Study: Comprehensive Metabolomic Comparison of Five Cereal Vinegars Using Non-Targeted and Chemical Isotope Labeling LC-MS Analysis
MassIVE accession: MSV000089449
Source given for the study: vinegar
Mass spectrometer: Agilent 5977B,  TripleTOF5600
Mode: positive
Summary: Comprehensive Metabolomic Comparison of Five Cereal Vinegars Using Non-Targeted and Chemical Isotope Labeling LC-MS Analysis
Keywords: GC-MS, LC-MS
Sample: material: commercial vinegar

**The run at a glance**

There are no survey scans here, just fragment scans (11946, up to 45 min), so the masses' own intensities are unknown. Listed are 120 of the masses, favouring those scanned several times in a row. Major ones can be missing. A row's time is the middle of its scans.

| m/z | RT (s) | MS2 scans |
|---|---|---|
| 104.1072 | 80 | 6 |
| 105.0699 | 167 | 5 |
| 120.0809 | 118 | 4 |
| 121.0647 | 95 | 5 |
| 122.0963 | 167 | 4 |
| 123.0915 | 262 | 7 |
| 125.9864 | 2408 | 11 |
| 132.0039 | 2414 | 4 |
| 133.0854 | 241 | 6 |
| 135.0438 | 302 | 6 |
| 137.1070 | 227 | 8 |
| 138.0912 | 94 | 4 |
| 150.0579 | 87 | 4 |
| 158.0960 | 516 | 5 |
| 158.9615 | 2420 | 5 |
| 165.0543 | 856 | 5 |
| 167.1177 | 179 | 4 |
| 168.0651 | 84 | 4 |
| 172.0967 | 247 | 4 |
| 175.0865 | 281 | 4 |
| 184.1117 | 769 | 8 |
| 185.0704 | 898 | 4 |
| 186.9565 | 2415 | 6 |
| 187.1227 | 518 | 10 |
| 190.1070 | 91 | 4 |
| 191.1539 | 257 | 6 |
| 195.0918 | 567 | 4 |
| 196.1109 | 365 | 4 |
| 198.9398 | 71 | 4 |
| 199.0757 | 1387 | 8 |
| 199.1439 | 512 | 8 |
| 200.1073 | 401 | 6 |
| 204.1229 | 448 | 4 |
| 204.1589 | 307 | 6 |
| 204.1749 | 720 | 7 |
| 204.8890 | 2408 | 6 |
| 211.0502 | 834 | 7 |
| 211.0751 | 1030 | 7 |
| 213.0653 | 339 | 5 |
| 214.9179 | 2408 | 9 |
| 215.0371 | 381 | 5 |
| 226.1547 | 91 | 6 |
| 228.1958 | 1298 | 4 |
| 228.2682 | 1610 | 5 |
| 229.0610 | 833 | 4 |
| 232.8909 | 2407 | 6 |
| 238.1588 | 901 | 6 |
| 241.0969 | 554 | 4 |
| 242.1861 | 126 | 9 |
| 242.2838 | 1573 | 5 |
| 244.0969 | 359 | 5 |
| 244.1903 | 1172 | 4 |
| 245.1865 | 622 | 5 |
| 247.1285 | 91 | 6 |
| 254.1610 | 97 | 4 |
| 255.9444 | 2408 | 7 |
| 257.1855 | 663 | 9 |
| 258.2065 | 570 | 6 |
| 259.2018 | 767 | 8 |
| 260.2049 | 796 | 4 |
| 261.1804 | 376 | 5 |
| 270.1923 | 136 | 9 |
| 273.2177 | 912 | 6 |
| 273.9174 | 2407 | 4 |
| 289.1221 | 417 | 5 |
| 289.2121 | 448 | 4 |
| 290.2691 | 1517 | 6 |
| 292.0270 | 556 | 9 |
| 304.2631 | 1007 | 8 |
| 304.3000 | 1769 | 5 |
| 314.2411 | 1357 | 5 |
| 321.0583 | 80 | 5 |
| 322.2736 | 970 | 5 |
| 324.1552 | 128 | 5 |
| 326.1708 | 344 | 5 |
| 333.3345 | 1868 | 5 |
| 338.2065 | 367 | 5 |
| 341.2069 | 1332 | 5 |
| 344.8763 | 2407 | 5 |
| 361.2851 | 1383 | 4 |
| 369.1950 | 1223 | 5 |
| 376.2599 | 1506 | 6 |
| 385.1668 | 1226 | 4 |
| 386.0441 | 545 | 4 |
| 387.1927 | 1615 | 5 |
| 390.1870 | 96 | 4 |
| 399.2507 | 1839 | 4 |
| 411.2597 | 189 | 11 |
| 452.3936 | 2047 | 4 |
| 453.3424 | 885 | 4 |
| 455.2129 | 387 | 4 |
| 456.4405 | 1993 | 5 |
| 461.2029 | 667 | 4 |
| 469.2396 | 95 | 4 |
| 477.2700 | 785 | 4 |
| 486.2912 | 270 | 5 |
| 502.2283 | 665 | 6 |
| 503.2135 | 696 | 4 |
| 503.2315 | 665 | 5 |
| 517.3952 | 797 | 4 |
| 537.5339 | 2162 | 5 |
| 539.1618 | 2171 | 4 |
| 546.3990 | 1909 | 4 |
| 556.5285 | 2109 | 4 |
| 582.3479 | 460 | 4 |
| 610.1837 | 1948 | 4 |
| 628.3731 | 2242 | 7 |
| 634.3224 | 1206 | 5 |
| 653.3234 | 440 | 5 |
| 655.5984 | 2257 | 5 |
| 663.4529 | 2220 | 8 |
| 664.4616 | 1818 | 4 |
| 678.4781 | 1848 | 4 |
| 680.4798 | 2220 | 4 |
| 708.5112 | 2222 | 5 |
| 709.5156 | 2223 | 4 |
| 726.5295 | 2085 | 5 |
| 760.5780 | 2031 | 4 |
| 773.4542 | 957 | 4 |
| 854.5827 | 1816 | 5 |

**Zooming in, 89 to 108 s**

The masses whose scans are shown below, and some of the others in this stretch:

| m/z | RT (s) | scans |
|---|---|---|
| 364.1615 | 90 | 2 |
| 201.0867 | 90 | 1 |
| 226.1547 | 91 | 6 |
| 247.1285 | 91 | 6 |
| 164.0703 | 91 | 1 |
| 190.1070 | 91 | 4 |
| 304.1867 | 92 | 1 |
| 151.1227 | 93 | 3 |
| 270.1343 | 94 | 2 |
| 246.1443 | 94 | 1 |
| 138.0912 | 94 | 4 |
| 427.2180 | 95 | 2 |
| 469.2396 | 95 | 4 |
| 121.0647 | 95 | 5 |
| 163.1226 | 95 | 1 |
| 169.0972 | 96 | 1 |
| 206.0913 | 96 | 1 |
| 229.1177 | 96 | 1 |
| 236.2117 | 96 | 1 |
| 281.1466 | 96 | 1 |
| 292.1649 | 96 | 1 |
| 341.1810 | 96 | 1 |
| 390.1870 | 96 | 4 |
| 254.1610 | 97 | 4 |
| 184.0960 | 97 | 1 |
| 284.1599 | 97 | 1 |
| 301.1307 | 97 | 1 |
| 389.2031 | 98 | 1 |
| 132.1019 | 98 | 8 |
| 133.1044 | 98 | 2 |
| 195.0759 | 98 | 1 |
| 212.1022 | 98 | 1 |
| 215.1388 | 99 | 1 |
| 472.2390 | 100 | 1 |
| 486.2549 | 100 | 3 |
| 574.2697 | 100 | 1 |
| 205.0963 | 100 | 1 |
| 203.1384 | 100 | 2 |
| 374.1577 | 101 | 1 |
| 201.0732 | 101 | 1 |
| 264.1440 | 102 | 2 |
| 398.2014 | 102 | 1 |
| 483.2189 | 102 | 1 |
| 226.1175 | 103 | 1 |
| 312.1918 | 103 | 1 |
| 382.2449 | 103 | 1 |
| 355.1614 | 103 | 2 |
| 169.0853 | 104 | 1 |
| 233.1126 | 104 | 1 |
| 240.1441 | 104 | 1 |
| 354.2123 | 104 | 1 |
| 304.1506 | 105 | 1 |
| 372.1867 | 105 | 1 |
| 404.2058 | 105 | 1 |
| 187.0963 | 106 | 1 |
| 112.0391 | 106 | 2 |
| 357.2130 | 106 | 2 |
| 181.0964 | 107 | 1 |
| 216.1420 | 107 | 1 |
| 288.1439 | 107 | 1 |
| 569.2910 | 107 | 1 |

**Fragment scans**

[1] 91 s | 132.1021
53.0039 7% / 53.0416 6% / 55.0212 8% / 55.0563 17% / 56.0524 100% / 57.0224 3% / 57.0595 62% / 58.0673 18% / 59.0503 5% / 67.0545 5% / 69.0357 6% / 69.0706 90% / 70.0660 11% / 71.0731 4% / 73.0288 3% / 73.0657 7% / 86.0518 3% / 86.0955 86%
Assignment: Ion formula probably C6H14NO2+. May be an in-source fragment. Much of the strong signal is not assigned to this ion.

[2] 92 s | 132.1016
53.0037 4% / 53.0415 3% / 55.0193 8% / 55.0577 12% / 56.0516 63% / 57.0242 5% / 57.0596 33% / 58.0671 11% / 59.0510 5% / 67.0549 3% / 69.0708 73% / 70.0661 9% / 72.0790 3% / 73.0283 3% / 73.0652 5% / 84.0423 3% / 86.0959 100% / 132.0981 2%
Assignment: Ion formula probably C6H14NO2+. May be an in-source fragment.

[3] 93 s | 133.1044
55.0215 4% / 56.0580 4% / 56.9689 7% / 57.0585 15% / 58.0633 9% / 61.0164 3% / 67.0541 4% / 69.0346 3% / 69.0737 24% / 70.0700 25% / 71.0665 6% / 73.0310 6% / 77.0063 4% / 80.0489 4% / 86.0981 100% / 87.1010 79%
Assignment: Ion formula probably C6H14NO2+. The selected precursor is its M+1 isotope peak.

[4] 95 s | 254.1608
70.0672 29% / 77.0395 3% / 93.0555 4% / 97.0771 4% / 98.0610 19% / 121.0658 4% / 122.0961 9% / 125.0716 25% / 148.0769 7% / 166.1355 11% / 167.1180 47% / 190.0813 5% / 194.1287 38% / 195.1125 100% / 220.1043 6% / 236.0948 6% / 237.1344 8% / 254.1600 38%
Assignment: Tentatively Verpacamide A, NC(N)=NCCCC1NC(=O)C2CCCN2C1=O or a related isomer (C11H19N5O2, [M+H]+). Likely class: Carboxylic acids and derivatives.

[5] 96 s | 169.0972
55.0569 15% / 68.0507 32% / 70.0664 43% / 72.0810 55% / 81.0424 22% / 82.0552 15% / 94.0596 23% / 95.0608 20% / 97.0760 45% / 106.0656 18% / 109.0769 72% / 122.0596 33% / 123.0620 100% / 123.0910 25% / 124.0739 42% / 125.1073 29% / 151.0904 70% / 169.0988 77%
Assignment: C8H13N2O2+; most likely C8H12N2O2 as [M+H]+. No structure assigned.

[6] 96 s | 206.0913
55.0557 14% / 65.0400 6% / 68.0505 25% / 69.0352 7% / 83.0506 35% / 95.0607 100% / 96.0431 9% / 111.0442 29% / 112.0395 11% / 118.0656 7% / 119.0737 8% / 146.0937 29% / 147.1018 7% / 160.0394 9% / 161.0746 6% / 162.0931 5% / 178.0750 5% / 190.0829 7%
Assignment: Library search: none. No confident formula. Small ions: 118.0656 C8H8N+, 112.0395 C5H6NO2+, 95.0607 C5H7N2+, 68.0505 C4H6N+.

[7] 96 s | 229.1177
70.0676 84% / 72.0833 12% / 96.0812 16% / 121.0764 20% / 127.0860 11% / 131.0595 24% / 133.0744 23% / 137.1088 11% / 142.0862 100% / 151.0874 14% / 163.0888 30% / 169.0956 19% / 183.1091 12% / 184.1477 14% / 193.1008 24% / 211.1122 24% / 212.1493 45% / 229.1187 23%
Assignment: C10H17N2O4+; most likely C10H16N2O4 as [M+H]+. No structure assigned.

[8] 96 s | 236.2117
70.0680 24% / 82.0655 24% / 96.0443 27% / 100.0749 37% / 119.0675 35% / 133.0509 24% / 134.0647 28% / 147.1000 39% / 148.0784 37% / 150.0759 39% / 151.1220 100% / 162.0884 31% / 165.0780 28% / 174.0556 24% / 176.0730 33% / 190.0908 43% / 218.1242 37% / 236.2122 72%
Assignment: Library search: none. No confident formula. Small ions: 82.0655 C5H8N+.

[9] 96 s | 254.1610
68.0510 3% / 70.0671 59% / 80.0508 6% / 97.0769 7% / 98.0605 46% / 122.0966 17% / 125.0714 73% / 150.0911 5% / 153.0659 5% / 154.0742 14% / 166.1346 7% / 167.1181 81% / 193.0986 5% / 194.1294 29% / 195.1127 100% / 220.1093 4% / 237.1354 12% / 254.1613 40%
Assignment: The ion is C11H20N5O2+. Likely class: Carboxylic acids and derivatives.

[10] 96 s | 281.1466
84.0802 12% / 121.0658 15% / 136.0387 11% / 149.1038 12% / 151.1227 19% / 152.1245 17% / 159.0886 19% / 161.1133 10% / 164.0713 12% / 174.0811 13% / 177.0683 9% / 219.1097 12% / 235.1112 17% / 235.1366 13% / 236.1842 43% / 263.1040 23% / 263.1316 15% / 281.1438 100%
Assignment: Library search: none. No confident formula. Losses from the precursor: C5H8O4 to 149.1038. Small ions: 84.0802 C5H10N+.

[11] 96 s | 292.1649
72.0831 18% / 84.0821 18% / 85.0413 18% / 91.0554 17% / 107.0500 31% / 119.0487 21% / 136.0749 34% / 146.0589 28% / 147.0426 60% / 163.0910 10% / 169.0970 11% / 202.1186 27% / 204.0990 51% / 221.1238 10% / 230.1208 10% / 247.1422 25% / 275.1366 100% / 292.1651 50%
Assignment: C15H22N3O3+; most likely C15H21N3O3 as [M+H]+. No structure assigned.

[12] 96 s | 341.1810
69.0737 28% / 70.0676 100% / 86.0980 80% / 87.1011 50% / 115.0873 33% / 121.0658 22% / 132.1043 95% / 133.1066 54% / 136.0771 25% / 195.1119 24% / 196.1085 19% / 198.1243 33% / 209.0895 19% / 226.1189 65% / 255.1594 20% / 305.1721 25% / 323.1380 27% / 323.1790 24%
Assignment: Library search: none. No confident formula. Small ions: 136.0771 C8H10NO+, 121.0658 C8H9O+, 115.0873 C5H11N2O+.

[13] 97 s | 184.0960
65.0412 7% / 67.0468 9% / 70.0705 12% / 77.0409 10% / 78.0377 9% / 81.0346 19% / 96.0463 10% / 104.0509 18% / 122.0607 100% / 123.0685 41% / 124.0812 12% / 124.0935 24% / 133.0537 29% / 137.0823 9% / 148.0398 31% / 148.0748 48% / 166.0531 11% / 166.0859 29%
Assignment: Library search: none. No confident formula. Losses from the precursor: H2O to 166.0859, 2 H2O to 148.0748. Small ions: 81.0346 C5H5O+.

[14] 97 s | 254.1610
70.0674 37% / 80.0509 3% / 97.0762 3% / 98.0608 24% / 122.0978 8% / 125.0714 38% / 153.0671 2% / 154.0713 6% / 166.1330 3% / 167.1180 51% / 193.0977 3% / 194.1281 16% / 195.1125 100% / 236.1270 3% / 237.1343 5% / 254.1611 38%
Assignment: Tentatively Verpacamide A, NC(N)=NCCCC1NC(=O)C2CCCN2C1=O or a related isomer (C11H19N5O2, [M+H]+). Likely class: Carboxylic acids and derivatives.

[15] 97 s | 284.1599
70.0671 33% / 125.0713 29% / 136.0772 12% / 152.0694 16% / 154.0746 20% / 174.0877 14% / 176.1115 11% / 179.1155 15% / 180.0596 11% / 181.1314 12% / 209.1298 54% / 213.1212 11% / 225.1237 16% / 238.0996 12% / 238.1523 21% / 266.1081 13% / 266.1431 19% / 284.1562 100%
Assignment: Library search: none. No confident formula. Losses from the precursor: C2H5NO2 to 209.1298.

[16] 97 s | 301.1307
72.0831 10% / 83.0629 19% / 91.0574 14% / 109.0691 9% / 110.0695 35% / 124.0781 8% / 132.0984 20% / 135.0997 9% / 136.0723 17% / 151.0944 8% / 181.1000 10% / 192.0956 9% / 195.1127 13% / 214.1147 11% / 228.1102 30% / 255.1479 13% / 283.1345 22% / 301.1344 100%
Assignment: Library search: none. No confident formula.

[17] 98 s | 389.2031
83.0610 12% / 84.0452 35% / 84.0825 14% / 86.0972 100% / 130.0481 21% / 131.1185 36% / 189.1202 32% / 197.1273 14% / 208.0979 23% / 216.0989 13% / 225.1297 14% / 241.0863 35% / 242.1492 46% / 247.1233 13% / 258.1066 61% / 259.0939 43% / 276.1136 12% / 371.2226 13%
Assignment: C16H29N4O7+; most likely C16H28N4O7 as [M+H]+. No structure assigned.
Structure candidates for C16H28N4O7 [M+H]+, most likely first: Ile-Gln-Glu, CCC(C)C(N)C(=O)NC(CCC(N)=O)C(=O)NC(CCC(=O)O)C(=O)O 0.17 | Leu-Gln-Glu, CC(C)CC(N)C(=O)NC(CCC(N)=O)C(=O)NC(CCC(=O)O)C(=O)O 0.11 | not listed 0.72

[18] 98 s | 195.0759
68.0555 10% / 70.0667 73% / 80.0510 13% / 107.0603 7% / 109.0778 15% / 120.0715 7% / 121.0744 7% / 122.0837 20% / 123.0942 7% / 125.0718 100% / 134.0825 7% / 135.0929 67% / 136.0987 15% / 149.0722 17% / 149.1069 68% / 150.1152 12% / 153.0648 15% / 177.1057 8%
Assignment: The ion is C9H11N2O3+. A better scan would help confirm this.

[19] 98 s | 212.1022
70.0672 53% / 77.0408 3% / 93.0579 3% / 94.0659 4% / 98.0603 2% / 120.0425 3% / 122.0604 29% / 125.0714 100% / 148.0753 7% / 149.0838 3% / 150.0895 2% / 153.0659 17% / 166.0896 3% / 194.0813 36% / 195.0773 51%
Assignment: C9H14N3O3+; most likely C9H13N3O3 as [M+H]+. No structure assigned. Likely class: Carboxylic acids and derivatives.
Structure candidates for C9H13N3O3 [M+H]+, most likely first: NC(=O)CC1NC(=O)C2CCCN2C1=O (in silico) 0.12 | not listed 0.88

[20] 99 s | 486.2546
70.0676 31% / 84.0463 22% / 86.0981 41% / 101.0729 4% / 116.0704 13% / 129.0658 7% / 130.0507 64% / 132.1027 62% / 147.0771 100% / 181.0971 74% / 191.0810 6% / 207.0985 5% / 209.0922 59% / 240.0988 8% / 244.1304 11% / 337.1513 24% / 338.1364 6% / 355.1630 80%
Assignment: C21H36N5O8+; most likely C21H35N5O8 as [M+H]+. No structure assigned. Likely class: Carboxylic acids and derivatives.

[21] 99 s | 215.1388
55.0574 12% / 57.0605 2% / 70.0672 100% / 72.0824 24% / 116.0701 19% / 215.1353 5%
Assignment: The ion is C10H19N2O3+. A better scan would help confirm this. Much of the strong signal is not assigned to this ion.

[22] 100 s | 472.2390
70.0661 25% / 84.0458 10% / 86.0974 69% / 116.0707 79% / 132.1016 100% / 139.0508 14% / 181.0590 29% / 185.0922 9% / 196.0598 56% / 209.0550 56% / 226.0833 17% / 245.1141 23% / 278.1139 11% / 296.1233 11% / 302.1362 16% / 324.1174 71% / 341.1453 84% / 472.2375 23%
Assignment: C20H34N5O8+; most likely C20H33N5O8 as [M+H]+. No structure assigned.

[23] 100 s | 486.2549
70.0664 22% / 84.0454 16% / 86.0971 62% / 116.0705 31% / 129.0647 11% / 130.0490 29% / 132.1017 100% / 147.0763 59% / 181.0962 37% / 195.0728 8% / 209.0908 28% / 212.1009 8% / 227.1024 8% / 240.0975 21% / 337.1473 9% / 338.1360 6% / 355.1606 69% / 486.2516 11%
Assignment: C21H36N5O8+; most likely C21H35N5O8 as [M+H]+. No structure assigned. Likely class: Carboxylic acids and derivatives.

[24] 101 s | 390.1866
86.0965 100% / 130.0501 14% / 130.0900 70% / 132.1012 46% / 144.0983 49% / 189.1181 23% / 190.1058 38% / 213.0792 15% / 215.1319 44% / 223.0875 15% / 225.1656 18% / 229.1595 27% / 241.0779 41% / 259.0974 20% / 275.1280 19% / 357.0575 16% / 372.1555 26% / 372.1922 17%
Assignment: C16H28N3O8+; most likely C16H27N3O8 as [M+H]+. No structure assigned. A better scan would help confirm this.

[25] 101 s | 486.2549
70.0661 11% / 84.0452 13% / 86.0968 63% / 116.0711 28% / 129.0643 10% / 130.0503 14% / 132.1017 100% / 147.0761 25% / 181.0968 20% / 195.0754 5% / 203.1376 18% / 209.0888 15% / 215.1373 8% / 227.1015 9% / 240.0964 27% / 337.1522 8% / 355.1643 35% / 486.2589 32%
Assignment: C21H36N5O8+; most likely C21H35N5O8 as [M+H]+. No structure assigned. Likely class: Carboxylic acids and derivatives.

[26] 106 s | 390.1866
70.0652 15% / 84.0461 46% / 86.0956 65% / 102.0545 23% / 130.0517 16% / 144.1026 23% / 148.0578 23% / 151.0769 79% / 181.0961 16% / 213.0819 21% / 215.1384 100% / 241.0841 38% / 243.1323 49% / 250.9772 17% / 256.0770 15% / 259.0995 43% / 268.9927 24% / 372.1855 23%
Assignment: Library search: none. No confident formula. Small ions: 151.0769 C9H11O2+, 102.0545 C4H8NO2+, 86.0956 C5H12N+, 70.0652 C4H8N+.

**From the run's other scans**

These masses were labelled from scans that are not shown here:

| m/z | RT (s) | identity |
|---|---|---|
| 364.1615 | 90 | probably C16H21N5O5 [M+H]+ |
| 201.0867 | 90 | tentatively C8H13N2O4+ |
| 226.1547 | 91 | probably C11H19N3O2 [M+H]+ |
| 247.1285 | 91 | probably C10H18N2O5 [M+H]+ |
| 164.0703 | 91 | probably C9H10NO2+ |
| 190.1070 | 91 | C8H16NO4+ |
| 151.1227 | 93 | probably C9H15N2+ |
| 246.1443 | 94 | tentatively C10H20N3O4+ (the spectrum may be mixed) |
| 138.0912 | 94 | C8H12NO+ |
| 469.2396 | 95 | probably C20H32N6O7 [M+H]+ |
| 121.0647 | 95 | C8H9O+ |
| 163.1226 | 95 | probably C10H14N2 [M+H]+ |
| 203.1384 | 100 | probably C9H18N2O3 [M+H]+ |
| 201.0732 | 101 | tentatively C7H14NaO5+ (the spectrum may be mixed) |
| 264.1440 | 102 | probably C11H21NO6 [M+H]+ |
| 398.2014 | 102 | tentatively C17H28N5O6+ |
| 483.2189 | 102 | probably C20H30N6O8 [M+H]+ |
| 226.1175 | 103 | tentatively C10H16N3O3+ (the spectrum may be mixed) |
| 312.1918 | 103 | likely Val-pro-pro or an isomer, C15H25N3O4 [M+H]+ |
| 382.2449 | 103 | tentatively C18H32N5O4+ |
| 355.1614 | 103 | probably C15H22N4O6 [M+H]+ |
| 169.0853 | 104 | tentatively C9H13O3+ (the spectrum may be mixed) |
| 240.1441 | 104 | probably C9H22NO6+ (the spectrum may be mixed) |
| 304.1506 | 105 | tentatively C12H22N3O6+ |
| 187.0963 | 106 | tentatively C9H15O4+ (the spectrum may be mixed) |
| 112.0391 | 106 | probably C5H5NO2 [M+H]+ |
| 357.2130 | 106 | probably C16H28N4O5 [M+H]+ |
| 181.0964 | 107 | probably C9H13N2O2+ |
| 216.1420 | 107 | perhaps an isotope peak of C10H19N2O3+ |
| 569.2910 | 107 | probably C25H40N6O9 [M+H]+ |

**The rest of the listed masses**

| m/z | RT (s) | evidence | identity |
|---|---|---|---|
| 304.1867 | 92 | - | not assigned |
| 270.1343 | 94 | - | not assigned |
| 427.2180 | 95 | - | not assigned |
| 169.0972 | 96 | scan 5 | probably C8H12N2O2 [M+H]+ |
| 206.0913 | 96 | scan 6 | not assigned |
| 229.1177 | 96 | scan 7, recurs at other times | probably C10H16N2O4 [M+H]+ (perhaps background, or a peak's tail) |
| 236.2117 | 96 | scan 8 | not assigned |
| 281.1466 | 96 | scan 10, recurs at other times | not assigned (perhaps background, or a peak's tail) |
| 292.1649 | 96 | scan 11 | probably C15H21N3O3 [M+H]+ |
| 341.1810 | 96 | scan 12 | not assigned |
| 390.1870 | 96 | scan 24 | probably C16H27N3O8 [M+H]+ |
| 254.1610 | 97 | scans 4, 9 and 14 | tentatively Verpacamide A or an isomer, C11H19N5O2 [M+H]+ |
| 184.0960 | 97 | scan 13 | not assigned |
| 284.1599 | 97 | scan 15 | not assigned |
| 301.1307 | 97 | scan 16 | not assigned |
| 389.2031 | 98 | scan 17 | probably C16H28N4O7 [M+H]+ |
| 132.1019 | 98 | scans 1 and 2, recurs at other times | tentatively C6H14NO2+ (the spectrum may be mixed) (perhaps background, or a peak's tail) |
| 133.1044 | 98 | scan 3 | perhaps an isotope peak of C6H14NO2+ |
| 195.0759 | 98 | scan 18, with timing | probably [M+H-NH3]+ of the molecule that gives 212.1022 (C9H13N3O3) |
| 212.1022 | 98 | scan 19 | probably C9H13N3O3 [M+H]+ |
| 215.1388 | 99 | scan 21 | probably C10H19N2O3+ (the spectrum may be mixed) |
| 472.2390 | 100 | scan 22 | probably C20H33N5O8 [M+H]+ |
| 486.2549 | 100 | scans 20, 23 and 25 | probably C21H35N5O8 [M+H]+ |
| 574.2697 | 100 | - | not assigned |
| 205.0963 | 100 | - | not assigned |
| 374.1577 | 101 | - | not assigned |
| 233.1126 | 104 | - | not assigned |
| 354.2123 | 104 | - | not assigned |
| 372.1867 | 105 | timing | probably [M+NH4]+ of the molecule that gives 355.1614 (C15H22N4O6) |
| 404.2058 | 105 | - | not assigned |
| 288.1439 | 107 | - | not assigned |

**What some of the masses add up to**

- At 98 s, 2 masses probably come from one molecule, C9H13N3O3: 212.1022 [M+H]+ and 195.0759 [M+H-NH3]+.
- At 103 s, 2 masses probably come from one molecule, C15H22N4O6: 355.1614 [M+H]+ and 372.1867 [M+NH4]+.